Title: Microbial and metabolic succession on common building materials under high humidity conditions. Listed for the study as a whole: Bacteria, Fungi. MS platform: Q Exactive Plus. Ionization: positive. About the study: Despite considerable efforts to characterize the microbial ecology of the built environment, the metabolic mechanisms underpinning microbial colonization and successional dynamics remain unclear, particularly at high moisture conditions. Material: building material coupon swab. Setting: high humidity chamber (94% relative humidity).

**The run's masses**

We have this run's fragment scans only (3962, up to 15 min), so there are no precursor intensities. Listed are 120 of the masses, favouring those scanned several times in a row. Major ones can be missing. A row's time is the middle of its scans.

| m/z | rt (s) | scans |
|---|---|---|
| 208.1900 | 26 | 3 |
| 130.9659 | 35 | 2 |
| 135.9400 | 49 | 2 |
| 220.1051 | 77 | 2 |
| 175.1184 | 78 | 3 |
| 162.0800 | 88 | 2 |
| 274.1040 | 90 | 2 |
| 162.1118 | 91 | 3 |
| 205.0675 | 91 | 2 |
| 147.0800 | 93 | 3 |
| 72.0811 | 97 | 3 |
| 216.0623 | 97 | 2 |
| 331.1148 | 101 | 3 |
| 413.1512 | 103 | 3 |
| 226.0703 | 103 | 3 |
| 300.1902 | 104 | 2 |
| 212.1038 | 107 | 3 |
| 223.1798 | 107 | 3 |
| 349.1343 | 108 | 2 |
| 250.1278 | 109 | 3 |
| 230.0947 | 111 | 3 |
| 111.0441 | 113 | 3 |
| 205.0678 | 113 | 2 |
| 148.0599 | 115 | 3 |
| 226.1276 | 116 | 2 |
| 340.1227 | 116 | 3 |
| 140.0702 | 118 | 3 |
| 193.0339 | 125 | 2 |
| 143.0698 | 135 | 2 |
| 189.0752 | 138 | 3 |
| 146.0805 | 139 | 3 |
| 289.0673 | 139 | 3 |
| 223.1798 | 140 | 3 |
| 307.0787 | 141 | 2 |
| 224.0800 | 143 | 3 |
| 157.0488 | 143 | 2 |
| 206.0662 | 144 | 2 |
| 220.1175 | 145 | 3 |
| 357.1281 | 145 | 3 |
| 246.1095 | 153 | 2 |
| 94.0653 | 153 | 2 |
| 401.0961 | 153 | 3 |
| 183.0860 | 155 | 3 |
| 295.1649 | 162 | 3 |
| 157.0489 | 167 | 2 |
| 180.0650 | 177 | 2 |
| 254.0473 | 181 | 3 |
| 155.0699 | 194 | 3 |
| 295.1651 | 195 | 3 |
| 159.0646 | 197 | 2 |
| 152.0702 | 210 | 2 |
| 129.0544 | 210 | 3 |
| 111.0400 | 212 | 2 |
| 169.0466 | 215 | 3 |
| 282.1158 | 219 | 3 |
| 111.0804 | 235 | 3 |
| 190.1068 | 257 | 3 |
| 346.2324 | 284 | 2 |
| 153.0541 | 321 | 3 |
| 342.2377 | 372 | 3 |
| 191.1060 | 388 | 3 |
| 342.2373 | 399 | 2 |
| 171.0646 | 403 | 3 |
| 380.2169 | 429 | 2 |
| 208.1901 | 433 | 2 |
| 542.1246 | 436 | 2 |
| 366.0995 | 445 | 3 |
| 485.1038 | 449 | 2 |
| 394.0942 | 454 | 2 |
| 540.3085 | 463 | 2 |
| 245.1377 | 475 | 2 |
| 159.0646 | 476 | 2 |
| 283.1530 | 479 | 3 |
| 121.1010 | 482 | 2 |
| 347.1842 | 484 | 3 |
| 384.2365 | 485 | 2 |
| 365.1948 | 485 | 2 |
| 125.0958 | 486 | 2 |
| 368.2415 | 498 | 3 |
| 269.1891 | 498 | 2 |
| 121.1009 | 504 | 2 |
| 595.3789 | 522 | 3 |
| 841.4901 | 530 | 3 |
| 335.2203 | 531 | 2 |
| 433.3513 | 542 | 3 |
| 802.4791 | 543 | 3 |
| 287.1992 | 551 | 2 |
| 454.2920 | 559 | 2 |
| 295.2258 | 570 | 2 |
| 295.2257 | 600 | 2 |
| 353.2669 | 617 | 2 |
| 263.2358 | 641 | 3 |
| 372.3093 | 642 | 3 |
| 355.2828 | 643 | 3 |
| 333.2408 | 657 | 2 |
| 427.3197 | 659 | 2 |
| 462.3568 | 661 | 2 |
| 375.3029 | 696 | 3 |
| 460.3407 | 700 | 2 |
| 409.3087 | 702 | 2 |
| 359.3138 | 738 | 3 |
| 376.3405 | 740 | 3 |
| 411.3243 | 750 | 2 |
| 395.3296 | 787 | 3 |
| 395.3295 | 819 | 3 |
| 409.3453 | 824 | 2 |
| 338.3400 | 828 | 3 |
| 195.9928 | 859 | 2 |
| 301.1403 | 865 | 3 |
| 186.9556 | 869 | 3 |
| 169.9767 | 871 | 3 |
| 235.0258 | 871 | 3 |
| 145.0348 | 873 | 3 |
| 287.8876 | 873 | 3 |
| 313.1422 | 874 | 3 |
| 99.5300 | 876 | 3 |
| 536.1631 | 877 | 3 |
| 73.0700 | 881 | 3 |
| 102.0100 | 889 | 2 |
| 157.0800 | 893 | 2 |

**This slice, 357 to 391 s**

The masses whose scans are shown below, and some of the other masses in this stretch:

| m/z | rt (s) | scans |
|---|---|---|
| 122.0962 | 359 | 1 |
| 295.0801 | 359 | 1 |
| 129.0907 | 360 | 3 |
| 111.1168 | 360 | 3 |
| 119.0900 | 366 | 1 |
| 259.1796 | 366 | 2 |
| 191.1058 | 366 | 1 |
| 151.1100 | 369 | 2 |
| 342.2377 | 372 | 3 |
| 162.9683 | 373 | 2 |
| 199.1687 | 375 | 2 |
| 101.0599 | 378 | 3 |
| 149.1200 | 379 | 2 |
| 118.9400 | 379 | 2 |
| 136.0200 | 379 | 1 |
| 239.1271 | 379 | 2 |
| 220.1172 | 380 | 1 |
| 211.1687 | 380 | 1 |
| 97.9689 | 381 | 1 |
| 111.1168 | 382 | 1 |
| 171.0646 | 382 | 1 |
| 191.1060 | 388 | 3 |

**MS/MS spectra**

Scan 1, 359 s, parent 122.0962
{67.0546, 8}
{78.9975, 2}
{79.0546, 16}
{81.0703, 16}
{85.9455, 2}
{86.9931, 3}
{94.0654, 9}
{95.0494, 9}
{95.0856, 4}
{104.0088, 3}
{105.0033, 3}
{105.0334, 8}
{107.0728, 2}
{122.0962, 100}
Composition C8H12N+; not identified further. (p = 0.93).
Fragment ions: 122.0962 precursor; 107.0728 C7H9N+•; 95.0856 C7H11+; 94.0654 C6H8N+; 81.0703 C6H9+; 79.0546 C6H7+; 67.0546 C5H7+

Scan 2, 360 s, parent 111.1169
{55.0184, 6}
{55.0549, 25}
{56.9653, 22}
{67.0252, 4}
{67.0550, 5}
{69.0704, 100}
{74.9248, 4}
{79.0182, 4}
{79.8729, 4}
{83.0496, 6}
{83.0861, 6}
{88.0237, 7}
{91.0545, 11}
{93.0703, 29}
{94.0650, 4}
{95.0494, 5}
Composition C8H15+; not identified further. (p = 1.00).
Fragment ions: 83.0861 C6H11+; 69.0704 C5H9+; 67.0550 C5H7+; 55.0549 C4H7+

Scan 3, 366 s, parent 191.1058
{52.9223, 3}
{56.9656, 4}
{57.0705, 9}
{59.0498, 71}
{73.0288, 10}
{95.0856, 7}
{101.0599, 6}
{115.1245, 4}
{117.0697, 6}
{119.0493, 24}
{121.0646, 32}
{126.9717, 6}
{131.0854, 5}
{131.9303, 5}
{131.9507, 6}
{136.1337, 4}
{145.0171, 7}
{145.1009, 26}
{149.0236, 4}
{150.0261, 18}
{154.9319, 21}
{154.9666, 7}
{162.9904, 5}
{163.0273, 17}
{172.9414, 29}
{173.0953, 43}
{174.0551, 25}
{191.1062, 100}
Composition C12H15O2+; not identified further. (p = 0.99).
Fragment ions: 191.1062 precursor; 173.0953 C12H13O+; 145.1009 C11H13+; 131.0854 C10H11+; 121.0646 C8H9O+; 119.0493 C8H7O+; 117.0697 C9H9+; 101.0599 C5H9O2+; 95.0856 C7H11+; 73.0288 C3H5O2+; 59.0498 C3H7O+; 57.0705 C4H9+

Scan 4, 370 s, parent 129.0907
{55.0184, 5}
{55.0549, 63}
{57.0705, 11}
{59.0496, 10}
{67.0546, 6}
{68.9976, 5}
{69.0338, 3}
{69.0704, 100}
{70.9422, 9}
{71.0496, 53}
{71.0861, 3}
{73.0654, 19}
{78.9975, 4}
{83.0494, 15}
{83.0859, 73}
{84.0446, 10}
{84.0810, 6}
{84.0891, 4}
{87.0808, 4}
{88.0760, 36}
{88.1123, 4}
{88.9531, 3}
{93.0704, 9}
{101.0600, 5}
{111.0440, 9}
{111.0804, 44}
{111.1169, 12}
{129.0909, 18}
C7H13O2+; most likely C7H12O2 as [M+H]+. No structure assigned. (p = 0.92).
Fragment ions: 129.0909 precursor; 111.0804 C7H11O+; 101.0600 C5H9O2+; 93.0704 C7H9+; 83.0859 C6H11+; 83.0494 C5H7O+; 73.0654 C4H9O+; 71.0496 C4H7O+; 69.0704 C5H9+; 67.0546 C5H7+; 59.0496 C3H7O+; 57.0705 C4H9+; 55.0549 C4H7+; 55.0184 C3H3O+

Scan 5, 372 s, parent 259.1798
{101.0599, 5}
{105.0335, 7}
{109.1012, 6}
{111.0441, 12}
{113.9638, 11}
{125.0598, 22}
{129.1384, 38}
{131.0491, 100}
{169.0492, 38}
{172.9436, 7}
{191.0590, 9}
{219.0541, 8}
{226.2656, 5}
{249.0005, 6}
C16H23N2O+; most likely C16H22N2O as [M+H]+. No structure assigned. (p = 0.95). Class: Cinnamic acids and derivatives.
Fragment ions: 131.0491 C9H7O+; 129.1384 C7H17N2+; 109.1012 C8H13+; 105.0335 C7H5O+
Structure candidates for C16H22N2O [M+H]+, most likely first: CC1CN(C(=O)C=Cc2ccccc2)C(C)CN1C, p=41%; N-methyl-N-(1-methylpiperidin-4-yl)-3-phenylprop-2-enamide, CN1CCC(N(C)C(=O)C=Cc2ccccc2)CC1, p=6%; 3-phenyl-1-(4-propylpiperazin-1-yl)prop-2-en-1-one, CCCN1CCN(C(=O)C=Cc2ccccc2)CC1, p=6%; 3-phenyl-N-propyl-N-pyrrolidin-3-ylprop-2-enamide, CCCN(C(=O)C=Cc1ccccc1)C1CCNC1, p=3%; none of these, p=44%

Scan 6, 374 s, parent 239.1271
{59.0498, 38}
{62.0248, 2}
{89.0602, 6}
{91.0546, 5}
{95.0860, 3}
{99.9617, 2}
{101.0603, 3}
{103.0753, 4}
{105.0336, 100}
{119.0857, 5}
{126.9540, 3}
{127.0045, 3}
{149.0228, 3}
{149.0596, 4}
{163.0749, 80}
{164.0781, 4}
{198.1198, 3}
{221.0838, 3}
C13H19O4+; most likely C13H18O4 as [M+H]+. No structure assigned. (p = 0.99).
Fragment ions: 163.0749 C10H11O2+; 119.0857 C9H11+; 105.0336 C7H5O+; 103.0753 C5H11O2+; 91.0546 C7H7+; 89.0602 C4H9O2+; 59.0498 C3H7O+
Structure candidates for C13H18O4 [M+H]+, most likely first: 2-[2-(2-methoxyethoxy)ethoxy]-1-phenylethanone, COCCOCCOCC(=O)c1ccccc1, p=14%; 1-(2-hydroxypropoxy)propan-2-yl benzoate, CC(O)COCC(C)OC(=O)c1ccccc1, p=9%; none of these, p=77%

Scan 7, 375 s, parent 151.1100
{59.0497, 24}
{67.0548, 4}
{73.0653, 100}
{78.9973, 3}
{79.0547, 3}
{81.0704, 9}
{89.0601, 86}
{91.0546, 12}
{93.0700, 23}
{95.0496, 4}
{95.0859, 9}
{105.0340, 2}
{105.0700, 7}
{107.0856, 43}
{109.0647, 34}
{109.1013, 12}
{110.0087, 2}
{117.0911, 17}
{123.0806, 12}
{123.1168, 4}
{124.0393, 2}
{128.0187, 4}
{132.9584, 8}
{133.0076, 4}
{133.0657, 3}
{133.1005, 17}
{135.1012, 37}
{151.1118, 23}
Composition C10H15O+; not identified further. (p = 0.92).
Fragment ions: 151.1118 precursor; 133.1005 C10H13+; 123.1168 C9H15+; 123.0806 C8H11O+; 109.1013 C8H13+; 109.0647 C7H9O+; 107.0856 C8H11+; 105.0700 C8H9+; 95.0859 C7H11+; 93.0700 C7H9+; 91.0546 C7H7+; 81.0704 C6H9+; 73.0653 C4H9O+; 59.0497 C3H7O+

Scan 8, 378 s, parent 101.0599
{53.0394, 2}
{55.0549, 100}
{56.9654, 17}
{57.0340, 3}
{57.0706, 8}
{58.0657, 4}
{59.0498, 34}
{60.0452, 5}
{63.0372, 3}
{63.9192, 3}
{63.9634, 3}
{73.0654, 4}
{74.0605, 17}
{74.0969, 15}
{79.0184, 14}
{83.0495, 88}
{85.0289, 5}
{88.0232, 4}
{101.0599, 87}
C5H9O2+; most likely C5H8O2 as [M+H]+. No structure assigned. (p = 0.99).
Fragment ions: 101.0599 precursor; 85.0289 C4H5O2+; 83.0495 C5H7O+; 59.0498 C3H7O+; 57.0706 C4H9+; 55.0549 C4H7+
Structure candidates for C5H8O2 [M+H]+, most likely first: Acetylacetone, CC(=O)CC(C)=O, p=35%; 4-Oxopentanal, CC(=O)CCC=O, p=10%; Glutaraldehyde, O=CCCCC=O, p=9%; none of these, p=46%

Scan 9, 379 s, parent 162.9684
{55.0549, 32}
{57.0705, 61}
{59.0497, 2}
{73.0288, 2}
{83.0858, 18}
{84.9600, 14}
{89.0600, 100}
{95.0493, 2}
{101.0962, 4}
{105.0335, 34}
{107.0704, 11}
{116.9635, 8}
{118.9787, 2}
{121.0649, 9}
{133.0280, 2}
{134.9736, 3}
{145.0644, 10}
Unassigned.

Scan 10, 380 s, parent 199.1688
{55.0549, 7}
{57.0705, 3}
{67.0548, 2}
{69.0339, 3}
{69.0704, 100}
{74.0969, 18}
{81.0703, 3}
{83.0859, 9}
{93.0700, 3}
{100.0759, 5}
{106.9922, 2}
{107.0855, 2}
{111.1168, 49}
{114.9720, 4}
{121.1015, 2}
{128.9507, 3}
Composition C12H23O2+; not identified further. (p = 1.00).
Fragment ions: 111.1168 C8H15+; 83.0859 C6H11+; 69.0704 C5H9+; 55.0549 C4H7+

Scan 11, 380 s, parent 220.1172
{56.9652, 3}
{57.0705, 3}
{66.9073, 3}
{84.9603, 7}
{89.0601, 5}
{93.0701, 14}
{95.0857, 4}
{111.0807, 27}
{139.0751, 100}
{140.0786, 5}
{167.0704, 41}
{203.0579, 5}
C9H18NO5+; most likely C9H14O5 as [M+NH4]+. No structure assigned. (p = 0.96).
Fragment ions: 167.0704 C9H11O3+; 139.0751 C8H11O2+; 111.0807 C7H11O+; 93.0701 C7H9+; 89.0601 C4H9O2+
Structure candidates for C9H14O5 [M+NH4]+, most likely first: 4-oxononanedioic acid, O=C(O)CCCCC(=O)CCC(=O)O, p=5%; 5-oxononanedioic acid, O=C(O)CCCC(=O)CCCC(=O)O, p=5%; none of these, p=90%

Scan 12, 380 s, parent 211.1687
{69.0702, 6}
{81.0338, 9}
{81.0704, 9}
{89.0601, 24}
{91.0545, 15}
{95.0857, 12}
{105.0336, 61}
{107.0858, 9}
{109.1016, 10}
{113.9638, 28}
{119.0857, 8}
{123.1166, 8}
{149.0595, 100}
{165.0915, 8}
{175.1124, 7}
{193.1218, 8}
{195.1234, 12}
C13H23O2+; most likely C13H22O2 as [M+H]+. No structure assigned. Some main peaks are unassigned, so the spectrum may be mixed.

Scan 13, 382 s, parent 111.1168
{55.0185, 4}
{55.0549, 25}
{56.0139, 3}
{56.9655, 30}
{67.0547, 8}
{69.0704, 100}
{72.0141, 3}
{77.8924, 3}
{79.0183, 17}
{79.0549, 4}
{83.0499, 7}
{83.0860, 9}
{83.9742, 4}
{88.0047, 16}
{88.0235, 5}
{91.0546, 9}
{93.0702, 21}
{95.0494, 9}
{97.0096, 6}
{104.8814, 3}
Composition C8H15+; not identified further. (p = 1.00).
Fragment ions: 83.0860 C6H11+; 69.0704 C5H9+; 67.0547 C5H7+; 55.0549 C4H7+

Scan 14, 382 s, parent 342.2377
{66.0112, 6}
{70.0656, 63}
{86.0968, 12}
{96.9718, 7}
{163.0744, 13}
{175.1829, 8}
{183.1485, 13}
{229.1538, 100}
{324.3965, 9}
Likely diprotin A, CCC(C)C(N)C(=O)N1CCCC1C(=O)NC(C(=O)O)C(C)CC or a close isomer (C17H31N3O4, [M+H]+). (p = 0.85).
Fragment ions: 229.1538 C11H21N2O3+; 183.1485 C10H19N2O+; 163.0744 C10H11O2+; 86.0968 C5H12N+; 70.0656 C4H8N+
Structure candidates for C17H31N3O4 [M+H]+, most likely first: diprotin A, CCC(C)C(N)C(=O)N1CCCC1C(=O)NC(C(=O)O)C(C)CC, p=13%; none of these, p=87%

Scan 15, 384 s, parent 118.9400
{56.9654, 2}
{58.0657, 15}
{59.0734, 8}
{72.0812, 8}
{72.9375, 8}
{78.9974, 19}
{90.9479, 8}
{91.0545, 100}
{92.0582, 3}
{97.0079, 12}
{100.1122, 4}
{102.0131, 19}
Unknown.

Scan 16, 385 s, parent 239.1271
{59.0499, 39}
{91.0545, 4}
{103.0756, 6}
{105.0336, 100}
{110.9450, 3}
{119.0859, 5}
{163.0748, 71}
C13H19O4+; most likely C13H18O4 as [M+H]+. No structure assigned. (p = 0.99).
Fragment ions: 163.0748 C10H11O2+; 119.0859 C9H11+; 105.0336 C7H5O+; 103.0756 C5H11O2+; 59.0499 C3H7O+
Structure candidates for C13H18O4 [M+H]+, most likely first: 2-[2-(2-methoxyethoxy)ethoxy]-1-phenylethanone, COCCOCCOCC(=O)c1ccccc1, p=14%; 1-(2-hydroxypropoxy)propan-2-yl benzoate, CC(O)COCC(C)OC(=O)c1ccccc1, p=9%; none of these, p=77%

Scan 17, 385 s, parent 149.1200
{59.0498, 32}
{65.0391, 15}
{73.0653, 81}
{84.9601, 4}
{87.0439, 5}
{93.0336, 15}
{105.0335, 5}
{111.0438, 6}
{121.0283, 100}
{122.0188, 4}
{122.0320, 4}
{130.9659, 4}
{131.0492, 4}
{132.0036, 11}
No annotation.

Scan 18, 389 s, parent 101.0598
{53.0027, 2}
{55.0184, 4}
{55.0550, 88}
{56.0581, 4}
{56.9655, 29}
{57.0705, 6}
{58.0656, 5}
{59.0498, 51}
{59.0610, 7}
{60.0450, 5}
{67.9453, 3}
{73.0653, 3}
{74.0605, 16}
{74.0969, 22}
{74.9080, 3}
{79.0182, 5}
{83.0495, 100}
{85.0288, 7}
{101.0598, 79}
C5H9O2+; most likely C5H8O2 as [M+H]+. No structure assigned. (p = 0.99).
Fragment ions: 101.0598 precursor; 85.0288 C4H5O2+; 83.0495 C5H7O+; 59.0498 C3H7O+; 57.0705 C4H9+; 55.0550 C4H7+
Structure candidates for C5H8O2 [M+H]+, most likely first: Acetylacetone, CC(=O)CC(C)=O, p=19%; 4-Oxopentanal, CC(=O)CCC=O, p=10%; Glutaraldehyde, O=CCCCC=O, p=9%; none of these, p=62%

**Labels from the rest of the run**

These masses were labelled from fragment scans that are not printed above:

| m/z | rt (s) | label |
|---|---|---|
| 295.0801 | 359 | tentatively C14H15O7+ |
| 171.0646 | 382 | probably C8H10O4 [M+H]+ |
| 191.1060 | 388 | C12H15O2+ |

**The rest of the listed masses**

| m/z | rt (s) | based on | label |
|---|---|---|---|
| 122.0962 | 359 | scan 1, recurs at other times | C8H12N+ (perhaps background, or a peak's tail) |
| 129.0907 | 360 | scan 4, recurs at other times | probably C7H12O2 [M+H]+ (perhaps background, or a peak's tail) |
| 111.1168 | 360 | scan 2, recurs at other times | C8H15+ (perhaps background, or a peak's tail) |
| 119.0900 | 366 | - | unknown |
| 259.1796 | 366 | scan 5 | probably C16H22N2O [M+H]+ |
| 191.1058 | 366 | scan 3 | C12H15O2+ |
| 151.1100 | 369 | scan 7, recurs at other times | C10H15O+ (perhaps background, or a peak's tail) |
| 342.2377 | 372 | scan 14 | likely diprotin A or an isomer, C17H31N3O4 [M+H]+ |
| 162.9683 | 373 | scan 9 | unknown |
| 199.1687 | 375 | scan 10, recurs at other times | C12H23O2+ (perhaps background, or a peak's tail) |
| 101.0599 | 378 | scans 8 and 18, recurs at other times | probably C5H8O2 [M+H]+ (perhaps background, or a peak's tail) |
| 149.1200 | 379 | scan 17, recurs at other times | unknown (perhaps background, or a peak's tail) |
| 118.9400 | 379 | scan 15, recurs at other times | unknown (perhaps background, or a peak's tail) |
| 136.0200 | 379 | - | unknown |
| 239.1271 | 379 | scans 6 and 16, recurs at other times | probably C13H18O4 [M+H]+ (perhaps background, or a peak's tail) |
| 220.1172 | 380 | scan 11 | probably C9H14O5 [M+NH4]+ |
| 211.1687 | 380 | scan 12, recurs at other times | probably C13H22O2 [M+H]+ (the spectrum may be mixed) (perhaps background, or a peak's tail) |
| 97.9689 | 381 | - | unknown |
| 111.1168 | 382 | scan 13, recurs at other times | C8H15+ (perhaps background, or a peak's tail) |